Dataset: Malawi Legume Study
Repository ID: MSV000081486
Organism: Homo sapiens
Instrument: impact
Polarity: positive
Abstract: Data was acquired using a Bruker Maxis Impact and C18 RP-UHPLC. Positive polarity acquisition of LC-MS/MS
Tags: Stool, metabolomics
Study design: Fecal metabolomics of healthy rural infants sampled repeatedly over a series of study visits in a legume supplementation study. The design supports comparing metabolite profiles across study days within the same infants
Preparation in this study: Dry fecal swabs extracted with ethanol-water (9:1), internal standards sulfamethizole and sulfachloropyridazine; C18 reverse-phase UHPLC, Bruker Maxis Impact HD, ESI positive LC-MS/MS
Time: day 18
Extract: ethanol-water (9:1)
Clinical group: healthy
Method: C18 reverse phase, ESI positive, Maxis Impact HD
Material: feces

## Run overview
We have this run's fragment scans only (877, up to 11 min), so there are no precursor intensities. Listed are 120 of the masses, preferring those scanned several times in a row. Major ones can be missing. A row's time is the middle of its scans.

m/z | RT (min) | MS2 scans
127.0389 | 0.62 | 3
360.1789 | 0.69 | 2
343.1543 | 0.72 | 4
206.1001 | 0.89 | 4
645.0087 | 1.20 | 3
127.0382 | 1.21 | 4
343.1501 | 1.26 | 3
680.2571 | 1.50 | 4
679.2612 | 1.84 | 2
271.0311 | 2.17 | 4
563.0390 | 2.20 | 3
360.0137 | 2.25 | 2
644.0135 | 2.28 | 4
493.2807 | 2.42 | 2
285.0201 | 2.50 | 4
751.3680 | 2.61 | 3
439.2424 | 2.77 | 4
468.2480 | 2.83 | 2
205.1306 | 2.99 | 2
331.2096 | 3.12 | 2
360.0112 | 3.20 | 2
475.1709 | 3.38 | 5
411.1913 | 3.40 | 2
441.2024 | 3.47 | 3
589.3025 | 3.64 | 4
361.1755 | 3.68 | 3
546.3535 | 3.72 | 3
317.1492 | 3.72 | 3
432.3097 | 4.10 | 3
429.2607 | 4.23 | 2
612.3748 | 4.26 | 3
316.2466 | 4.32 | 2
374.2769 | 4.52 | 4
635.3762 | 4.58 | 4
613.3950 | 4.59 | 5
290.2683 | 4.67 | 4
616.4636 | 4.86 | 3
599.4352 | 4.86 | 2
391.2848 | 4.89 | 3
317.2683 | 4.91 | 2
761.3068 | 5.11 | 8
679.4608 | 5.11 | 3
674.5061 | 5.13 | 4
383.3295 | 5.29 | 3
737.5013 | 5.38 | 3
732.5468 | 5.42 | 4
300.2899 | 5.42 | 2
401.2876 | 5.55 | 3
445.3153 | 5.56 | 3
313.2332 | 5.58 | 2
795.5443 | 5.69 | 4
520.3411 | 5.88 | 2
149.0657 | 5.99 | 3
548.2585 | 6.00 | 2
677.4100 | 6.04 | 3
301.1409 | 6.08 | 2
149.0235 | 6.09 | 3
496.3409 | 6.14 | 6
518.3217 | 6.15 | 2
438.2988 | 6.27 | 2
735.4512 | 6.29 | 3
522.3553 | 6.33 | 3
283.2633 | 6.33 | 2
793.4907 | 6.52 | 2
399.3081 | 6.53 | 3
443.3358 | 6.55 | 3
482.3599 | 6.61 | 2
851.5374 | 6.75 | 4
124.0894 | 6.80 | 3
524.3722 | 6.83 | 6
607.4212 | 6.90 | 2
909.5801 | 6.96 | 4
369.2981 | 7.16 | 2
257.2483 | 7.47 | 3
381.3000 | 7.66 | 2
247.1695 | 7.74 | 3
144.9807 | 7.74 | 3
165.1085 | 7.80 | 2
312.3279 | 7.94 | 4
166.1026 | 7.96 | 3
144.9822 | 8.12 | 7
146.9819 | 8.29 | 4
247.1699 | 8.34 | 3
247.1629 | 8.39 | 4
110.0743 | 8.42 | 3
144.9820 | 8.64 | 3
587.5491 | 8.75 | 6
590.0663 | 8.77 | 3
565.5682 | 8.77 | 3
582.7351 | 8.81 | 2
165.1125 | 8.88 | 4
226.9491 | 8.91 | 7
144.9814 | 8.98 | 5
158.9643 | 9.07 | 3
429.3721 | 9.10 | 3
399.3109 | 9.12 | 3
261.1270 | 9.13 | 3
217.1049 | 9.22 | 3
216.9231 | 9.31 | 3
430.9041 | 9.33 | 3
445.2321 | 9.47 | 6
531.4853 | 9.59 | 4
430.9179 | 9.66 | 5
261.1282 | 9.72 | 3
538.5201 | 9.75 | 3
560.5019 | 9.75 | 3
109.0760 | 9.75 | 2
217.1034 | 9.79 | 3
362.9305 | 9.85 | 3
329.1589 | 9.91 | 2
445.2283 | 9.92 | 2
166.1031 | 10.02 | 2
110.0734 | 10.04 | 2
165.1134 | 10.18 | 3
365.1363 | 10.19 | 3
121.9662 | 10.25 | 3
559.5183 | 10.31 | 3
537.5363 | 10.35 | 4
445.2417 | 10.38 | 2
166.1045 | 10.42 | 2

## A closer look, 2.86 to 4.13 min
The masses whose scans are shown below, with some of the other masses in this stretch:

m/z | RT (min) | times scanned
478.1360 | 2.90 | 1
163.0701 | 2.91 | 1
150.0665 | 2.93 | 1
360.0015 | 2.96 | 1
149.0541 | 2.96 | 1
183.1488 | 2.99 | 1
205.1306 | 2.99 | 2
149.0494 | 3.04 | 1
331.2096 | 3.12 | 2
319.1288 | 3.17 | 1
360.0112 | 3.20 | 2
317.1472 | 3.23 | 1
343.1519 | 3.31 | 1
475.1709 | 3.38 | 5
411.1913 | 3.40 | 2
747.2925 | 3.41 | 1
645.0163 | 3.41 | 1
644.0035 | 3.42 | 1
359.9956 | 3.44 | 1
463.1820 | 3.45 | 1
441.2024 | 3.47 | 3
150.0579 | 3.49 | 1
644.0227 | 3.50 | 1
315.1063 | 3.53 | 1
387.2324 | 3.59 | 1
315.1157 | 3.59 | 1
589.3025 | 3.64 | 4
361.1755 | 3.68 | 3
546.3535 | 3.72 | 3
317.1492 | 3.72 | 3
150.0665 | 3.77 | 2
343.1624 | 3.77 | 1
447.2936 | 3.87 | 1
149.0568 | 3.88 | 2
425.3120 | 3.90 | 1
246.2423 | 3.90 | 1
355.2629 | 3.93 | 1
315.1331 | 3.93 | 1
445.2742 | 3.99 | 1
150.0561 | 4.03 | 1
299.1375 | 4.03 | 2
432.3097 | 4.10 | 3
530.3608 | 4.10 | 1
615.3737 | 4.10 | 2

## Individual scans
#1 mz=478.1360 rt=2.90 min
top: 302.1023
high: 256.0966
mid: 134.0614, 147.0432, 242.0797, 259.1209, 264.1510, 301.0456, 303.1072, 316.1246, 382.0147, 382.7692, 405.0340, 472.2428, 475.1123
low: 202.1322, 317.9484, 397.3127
Ion formula probably C22H24NO11+. This scan alone may not settle the call. (p = 0.90).
Assigned peaks: 134.0614 C8H8NO+; 147.0432 C9H7O2+; 242.0797 C14H12NO3+; 256.0966 C15H14NO3+; 302.1023 C16H16NO5+

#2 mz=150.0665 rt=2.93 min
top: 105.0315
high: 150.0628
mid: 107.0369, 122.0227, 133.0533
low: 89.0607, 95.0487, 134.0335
Likely formula C7H7N3O ([M+H]+, ion C7H8N3O+). (p = 0.85).
Assigned peaks: 95.0487 C6H7O+ (CHN3 lost)
Structure candidates for C7H7N3O [M+H]+, most likely first: furo[2,3-d]pyridazin-2-ylmethanamine, NCc1cc2cnncc2o1 12%; 4-diazocyclohexa-1,5-diene-1-carboxamide, [N-]=[N+]=C1C=CC(C(N)=O)=CC1 5%; 2-diazenylbenzamide, N=Nc1ccccc1C(N)=O 3%; not listed 80%

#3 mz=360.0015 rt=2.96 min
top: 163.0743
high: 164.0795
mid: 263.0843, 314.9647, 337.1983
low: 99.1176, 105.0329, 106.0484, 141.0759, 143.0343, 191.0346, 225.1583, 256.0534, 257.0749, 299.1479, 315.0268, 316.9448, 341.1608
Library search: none. No formula scored well. Low-mass fragments fit 141.0759 C5H9N4O+, 99.1176 C7H15+.

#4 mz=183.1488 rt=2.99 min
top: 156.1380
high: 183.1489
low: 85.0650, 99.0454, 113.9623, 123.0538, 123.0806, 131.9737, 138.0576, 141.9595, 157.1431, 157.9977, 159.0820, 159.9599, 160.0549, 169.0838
Likely formula C10H18N2O ([M+H]+, ion C10H19N2O+). This scan alone may not settle the call. (p = 0.86).
Assigned peaks: 85.0650 C5H9O+ (C5H10N2 lost); 156.1380 C9H18NO+ (HCN lost); 183.1489 C10H19N2O+ precursor

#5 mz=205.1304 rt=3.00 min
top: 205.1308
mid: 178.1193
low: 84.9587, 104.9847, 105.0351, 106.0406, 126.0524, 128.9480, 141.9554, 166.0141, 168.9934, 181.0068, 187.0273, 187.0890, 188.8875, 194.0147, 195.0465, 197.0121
Elutes with scan 4, and together they fit one molecule, C10H18N2O, as [M+H]+ there and [M+Na]+ here. So this ion is probably C10H18N2NaO+.
Assigned peaks: 178.1193 C9H17NNaO+ (HCN lost); 205.1308 C10H18N2NaO+ precursor

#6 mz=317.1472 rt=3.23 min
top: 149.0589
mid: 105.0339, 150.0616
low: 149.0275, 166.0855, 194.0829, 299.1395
Likely formula C17H20N2O4 ([M+H]+, ion C17H21N2O4+). (p = 0.78).
Assigned peaks: 105.0339 C7H5O+; 149.0589 C9H9O2+

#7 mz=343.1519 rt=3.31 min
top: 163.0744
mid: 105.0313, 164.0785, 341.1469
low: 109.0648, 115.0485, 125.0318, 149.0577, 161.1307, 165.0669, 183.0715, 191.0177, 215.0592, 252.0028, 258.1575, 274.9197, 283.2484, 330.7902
[M+H]+ of C20H22O5; probably Di(propylene glycol) dibenzoate, CC(COCC(C)OC(=O)c1ccccc1)OC(=O)c1ccccc1 or a near isomer. (p = 0.74).
Assigned peaks: 109.0648 C7H9O+; 163.0744 C10H11O2+
Structure candidates for C20H22O5 [M+H]+, most likely first: Di(propylene glycol) dibenzoate, CC(COCC(C)OC(=O)c1ccccc1)OC(=O)c1ccccc1 45%; not listed 55%

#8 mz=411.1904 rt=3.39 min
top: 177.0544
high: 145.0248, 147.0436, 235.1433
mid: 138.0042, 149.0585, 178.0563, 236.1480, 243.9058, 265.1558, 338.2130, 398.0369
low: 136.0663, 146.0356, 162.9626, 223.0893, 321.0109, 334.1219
Likely formula C23H26N2O5 ([M+H]+, ion C23H27N2O5+). (p = 0.74). Class: Cinnamic acids and derivatives.
Assigned peaks: 145.0248 C4H5N2O4+; 147.0436 C9H7O2+; 149.0585 C9H9O2+; 177.0544 C10H9O3+; 235.1433 C13H19N2O2+; 265.1558 C14H21N2O3+
Structure candidates for C23H26N2O5 [M+H]+, most likely first: COc1cc(C=CC(=O)NCCCCNC(=O)C=Cc2ccc(O)cc2)ccc1O 39%; Coumaroyl feruloylputrescine, COc1cc(C=CC(=O)N(CCCCN)C(=O)C=Cc2ccc(O)cc2)ccc1O 4%; not listed 57%

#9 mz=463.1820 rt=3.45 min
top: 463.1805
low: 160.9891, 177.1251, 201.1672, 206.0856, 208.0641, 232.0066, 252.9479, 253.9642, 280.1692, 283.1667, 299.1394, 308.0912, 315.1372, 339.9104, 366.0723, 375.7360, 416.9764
Ion formula probably C24H28N2NaO6+. This scan alone may not settle the call.

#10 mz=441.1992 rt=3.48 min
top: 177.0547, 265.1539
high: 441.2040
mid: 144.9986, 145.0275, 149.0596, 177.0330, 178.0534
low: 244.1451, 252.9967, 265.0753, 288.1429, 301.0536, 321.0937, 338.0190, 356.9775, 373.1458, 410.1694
[M+H]+ of C24H28N2O6; a weak lead is Diferuloyl putrescine, COc1cc(C=CC(=O)NCCCCNC(=O)C=Cc2ccc(O)c(OC)c2)ccc1O or something close to it. (p = 0.58).
Assigned peaks: 145.0275 C9H5O2+; 149.0596 C9H9O2+; 177.0547 C10H9O3+; 265.1539 C14H21N2O3+; 288.1429 C13H22NO6+; 441.2040 C24H29N2O6+ precursor
Structure candidates for C24H28N2O6 [M+H]+, most likely first: Diferuloyl putrescine, COc1cc(C=CC(=O)NCCCCNC(=O)C=Cc2ccc(O)c(OC)c2)ccc1O 44%; not listed 56%

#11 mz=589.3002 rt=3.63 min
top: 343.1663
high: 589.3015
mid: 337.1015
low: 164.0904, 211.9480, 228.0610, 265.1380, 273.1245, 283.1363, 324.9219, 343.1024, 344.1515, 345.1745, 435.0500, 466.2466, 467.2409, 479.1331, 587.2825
Tentatively C=CC1=C(C)C(CC2=NC(=Cc3[nH]c(CC4NC(=O)C(C)=C4CC)c(C)c3CCC(=O)O)C(CCC(=O)O)=C2C)NC1=O (C33H40N4O6, [M+H]+). This scan alone may not settle the call. (p = 0.56).
Assigned peaks: 228.0610 C8H10N3O5+; 265.1380 C10H21N2O6+; 273.1245 C15H17N2O3+; 343.1024 C16H15N4O5+; 343.1663 C19H23N2O4+; 345.1745 C14H25N4O6+; 589.3015 C33H41N4O6+ precursor
Structure candidates for C33H40N4O6 [M+H]+, most likely first: C=CC1=C(C)C(CC2=NC(=Cc3[nH]c(CC4NC(=O)C(C)=C4CC)c(C)c3CCC(=O)O)C(CCC(=O)O)=C2C)NC1=O 56%; not listed 44%

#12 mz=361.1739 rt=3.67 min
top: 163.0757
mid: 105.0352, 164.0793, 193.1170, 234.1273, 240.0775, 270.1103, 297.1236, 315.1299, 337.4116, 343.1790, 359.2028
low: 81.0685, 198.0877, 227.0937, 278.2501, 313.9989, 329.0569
Likely formula C19H24N2O5 ([M+H]+, ion C19H25N2O5+). This scan alone may not settle the call. (p = 0.71).
Assigned peaks: 163.0757 C10H11O2+; 193.1170 C7H17N2O4+; 234.1273 C17H16N+; 297.1236 C17H17N2O3+
Structure candidates for C19H24N2O5 [M+H]+, most likely first: CCOC(=O)C(=NO)C1=NC2(CCCC2)Cc2cc(OC)c(OC)cc21 25%; CCOC(=O)c1cnc2c(OC)cccc2c1NCCCCCC(=O)O 10%; not listed 65%

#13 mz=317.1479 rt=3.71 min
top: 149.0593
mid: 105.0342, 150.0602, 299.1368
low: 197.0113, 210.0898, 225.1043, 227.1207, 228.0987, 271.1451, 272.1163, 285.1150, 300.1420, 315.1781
Likely formula C17H20N2O4 ([M+H]+, ion C17H21N2O4+). (p = 0.79).
Assigned peaks: 105.0342 C7H5O+; 149.0593 C9H9O2+; 299.1368 C17H19N2O3+ (H2O lost)

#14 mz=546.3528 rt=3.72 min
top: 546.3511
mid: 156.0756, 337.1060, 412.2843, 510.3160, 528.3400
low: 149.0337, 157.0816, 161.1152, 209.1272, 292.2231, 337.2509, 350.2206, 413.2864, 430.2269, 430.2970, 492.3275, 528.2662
Ion formula probably C30H48N3O6+. This scan alone may not settle the call. (p = 0.79).
Assigned peaks: 149.0337 C7H5N2O2+; 156.0756 C6H10N3O2+; 209.1272 C11H17N2O2+; 292.2231 C13H30N3O4+; 412.2843 C26H38NO3+; 430.2970 C26H40NO4+; 528.3400 C30H46N3O5+ (H2O lost); 546.3511 C30H48N3O6+ precursor

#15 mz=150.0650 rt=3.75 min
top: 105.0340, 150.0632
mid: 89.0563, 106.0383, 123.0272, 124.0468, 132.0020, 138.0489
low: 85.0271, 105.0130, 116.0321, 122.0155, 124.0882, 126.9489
Ion formula probably C7H8N3O+. This spectrum alone may not be enough to confirm it.

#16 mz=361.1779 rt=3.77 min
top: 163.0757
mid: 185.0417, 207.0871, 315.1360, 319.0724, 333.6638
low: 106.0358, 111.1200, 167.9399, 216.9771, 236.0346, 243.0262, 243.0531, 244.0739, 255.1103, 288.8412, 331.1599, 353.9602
Likely formula C19H24N2O5 ([M+H]+, ion C19H25N2O5+). This scan alone may not settle the call. (p = 0.72).
Assigned peaks: 163.0757 C10H11O2+; 315.1360 C17H19N2O4+ (C2H6O lost)
Structure candidates for C19H24N2O5 [M+H]+, most likely first: CCOC(=O)C(=NO)C1=NC2(CCCC2)Cc2cc(OC)c(OC)cc21 23%; CCOC(=O)c1cnc2c(OC)cccc2c1NCCCCCC(=O)O 16%; not listed 61%

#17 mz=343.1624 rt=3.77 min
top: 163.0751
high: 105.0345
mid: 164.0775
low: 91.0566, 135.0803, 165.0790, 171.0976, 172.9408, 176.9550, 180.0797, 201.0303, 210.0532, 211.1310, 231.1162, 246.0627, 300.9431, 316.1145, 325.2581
Ion formula probably C14H23N4O6+. May be an in-source fragment. (p = 0.78).
Assigned peaks: 105.0345 C7H5O+; 135.0803 C9H11O+; 163.0751 C10H11O2+; 180.0797 C13H10N+

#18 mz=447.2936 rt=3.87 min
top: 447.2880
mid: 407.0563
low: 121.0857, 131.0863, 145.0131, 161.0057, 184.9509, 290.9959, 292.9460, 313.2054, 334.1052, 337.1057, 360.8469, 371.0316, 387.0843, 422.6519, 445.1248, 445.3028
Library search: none. No formula scored well. Low-mass fragments fit 131.0863 C10H11+, 121.0857 C5H13O3+.

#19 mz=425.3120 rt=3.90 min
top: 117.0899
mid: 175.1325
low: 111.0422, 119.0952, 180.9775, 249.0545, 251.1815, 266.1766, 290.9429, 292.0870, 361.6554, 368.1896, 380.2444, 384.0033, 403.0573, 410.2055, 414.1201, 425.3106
Tentatively PPG (7), CC(O)COC(C)COC(C)COC(C)COC(C)COC(C)COC(C)CO (C21H44O8, [M+H]+). (p = 0.63).
Assigned peaks: 117.0899 C6H13O2+; 175.1325 C9H19O3+; 425.3106 C21H45O8+ precursor
Structure candidates for C21H44O8 [M+H]+, most likely first: PPG (7), CC(O)COC(C)COC(C)COC(C)COC(C)COC(C)COC(C)CO 63%; CC(O)COCC(C)OCC(C)OCC(C)OCC(C)OCC(C)OCC(C)O 7%; not listed 30%

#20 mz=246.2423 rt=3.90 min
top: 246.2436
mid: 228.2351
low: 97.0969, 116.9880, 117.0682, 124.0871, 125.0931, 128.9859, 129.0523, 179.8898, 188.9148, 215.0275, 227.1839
Ion formula probably C14H32NO2+. This scan alone may not settle the call.

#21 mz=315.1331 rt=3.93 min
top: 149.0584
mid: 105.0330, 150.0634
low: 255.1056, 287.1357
The ion is C17H19N2O4+. This scan alone may not settle the call.

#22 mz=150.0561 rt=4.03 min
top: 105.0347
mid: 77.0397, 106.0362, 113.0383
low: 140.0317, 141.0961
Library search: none. Formula candidates: C8H8NO2+, score 0.46. Neutral losses: CH3NO to 105.0347. Low-mass fragments fit 77.0397 C6H5+.

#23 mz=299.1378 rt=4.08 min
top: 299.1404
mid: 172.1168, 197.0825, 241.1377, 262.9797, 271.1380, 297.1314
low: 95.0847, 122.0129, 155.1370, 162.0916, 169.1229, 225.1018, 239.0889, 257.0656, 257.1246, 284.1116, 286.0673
Ion formula probably C17H19N2O3+. This scan alone may not settle the call.

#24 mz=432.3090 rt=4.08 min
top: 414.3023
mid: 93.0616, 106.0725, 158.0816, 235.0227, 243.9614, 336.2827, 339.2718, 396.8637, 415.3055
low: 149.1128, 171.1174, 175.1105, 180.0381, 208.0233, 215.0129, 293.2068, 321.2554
Ion formula probably C26H42NO4+. (p = 0.82).
Assigned peaks: 158.0816 C7H12NO3+; 171.1174 C13H15+; 175.1105 C12H15O+; 321.2554 C24H33+; 414.3023 C26H40NO3+ (H2O lost)

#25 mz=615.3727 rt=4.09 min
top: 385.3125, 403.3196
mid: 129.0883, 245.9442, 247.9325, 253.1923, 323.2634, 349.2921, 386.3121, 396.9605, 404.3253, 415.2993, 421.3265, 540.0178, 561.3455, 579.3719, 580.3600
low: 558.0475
Ion formula probably C32H55O11+.

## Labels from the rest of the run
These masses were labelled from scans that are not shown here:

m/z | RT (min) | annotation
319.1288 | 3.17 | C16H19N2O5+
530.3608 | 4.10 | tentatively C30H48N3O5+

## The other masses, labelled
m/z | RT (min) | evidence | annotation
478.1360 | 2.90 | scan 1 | tentatively C22H24NO11+
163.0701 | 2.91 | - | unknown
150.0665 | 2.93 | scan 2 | probably C7H7N3O [M+H]+
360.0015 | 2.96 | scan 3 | unknown
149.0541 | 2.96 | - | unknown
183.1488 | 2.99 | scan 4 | probably C10H18N2O [M+H]+
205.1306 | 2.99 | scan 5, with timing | probably [M+Na]+ of the molecule that gives 183.1488 (C10H18N2O)
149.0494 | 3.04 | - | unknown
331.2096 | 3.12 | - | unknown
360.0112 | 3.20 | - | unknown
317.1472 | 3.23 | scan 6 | probably C17H20N2O4 [M+H]+
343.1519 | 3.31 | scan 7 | likely Di(propylene glycol) dibenzoate or an isomer, C20H22O5 [M+H]+, usually a lab contaminant
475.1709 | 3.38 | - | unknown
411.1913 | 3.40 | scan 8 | probably C23H26N2O5 [M+H]+
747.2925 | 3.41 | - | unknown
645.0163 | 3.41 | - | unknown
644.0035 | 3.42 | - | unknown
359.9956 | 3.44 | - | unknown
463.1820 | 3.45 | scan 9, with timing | probably [M+Na]+ of the molecule that gives 441.2024 (tentatively Diferuloyl putrescine or an isomer)
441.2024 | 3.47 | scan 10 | tentatively Diferuloyl putrescine or an isomer, C24H28N2O6 [M+H]+
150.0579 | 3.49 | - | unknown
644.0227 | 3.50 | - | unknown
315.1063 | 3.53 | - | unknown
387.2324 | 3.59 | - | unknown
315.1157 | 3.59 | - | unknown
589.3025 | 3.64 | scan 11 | tentatively C=CC1=C(C)C(CC2=NC(=Cc3[nH]c(CC4NC(=O)C(C)=C4CC)c(C)c3CCC(=O)O)C(CCC(=O)O)=C2C)NC1=O, C33H40N4O6 [M+H]+
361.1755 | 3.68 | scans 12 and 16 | probably C19H24N2O5 [M+H]+
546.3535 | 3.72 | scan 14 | tentatively C30H48N3O6+
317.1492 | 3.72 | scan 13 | probably C17H20N2O4 [M+H]+
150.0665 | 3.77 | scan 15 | tentatively C7H8N3O+
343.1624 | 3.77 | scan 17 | tentatively C14H23N4O6+
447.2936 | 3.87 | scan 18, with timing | probably [M+Na]+ of the molecule that gives 425.3120 (tentatively PPG (7)), usually a lab contaminant
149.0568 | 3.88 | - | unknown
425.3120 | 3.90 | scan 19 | tentatively PPG (7), C21H44O8 [M+H]+, usually a lab contaminant
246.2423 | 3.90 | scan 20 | tentatively C14H32NO2+
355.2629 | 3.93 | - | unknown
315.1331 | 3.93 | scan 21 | probably C17H19N2O4+
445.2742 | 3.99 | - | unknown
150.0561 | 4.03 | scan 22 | unknown
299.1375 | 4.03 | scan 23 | tentatively C17H19N2O3+
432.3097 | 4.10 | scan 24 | tentatively C26H42NO4+
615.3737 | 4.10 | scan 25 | tentatively C32H55O11+

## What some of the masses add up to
- At 2.99 min, 2 masses probably come from one molecule, C10H18N2O: 183.1488 [M+H]+ and 205.1306 [M+Na]+.
- At 3.47 min, 2 masses probably come from one molecule, tentatively Diferuloyl putrescine or an isomer (C24H28N2O6): 441.2024 [M+H]+ and 463.1820 [M+Na]+.
- At 3.90 min, 2 masses probably come from one molecule, tentatively PPG (7) (C21H44O8), usually a lab contaminant: 425.3120 [M+H]+ and 447.2936 [M+Na]+.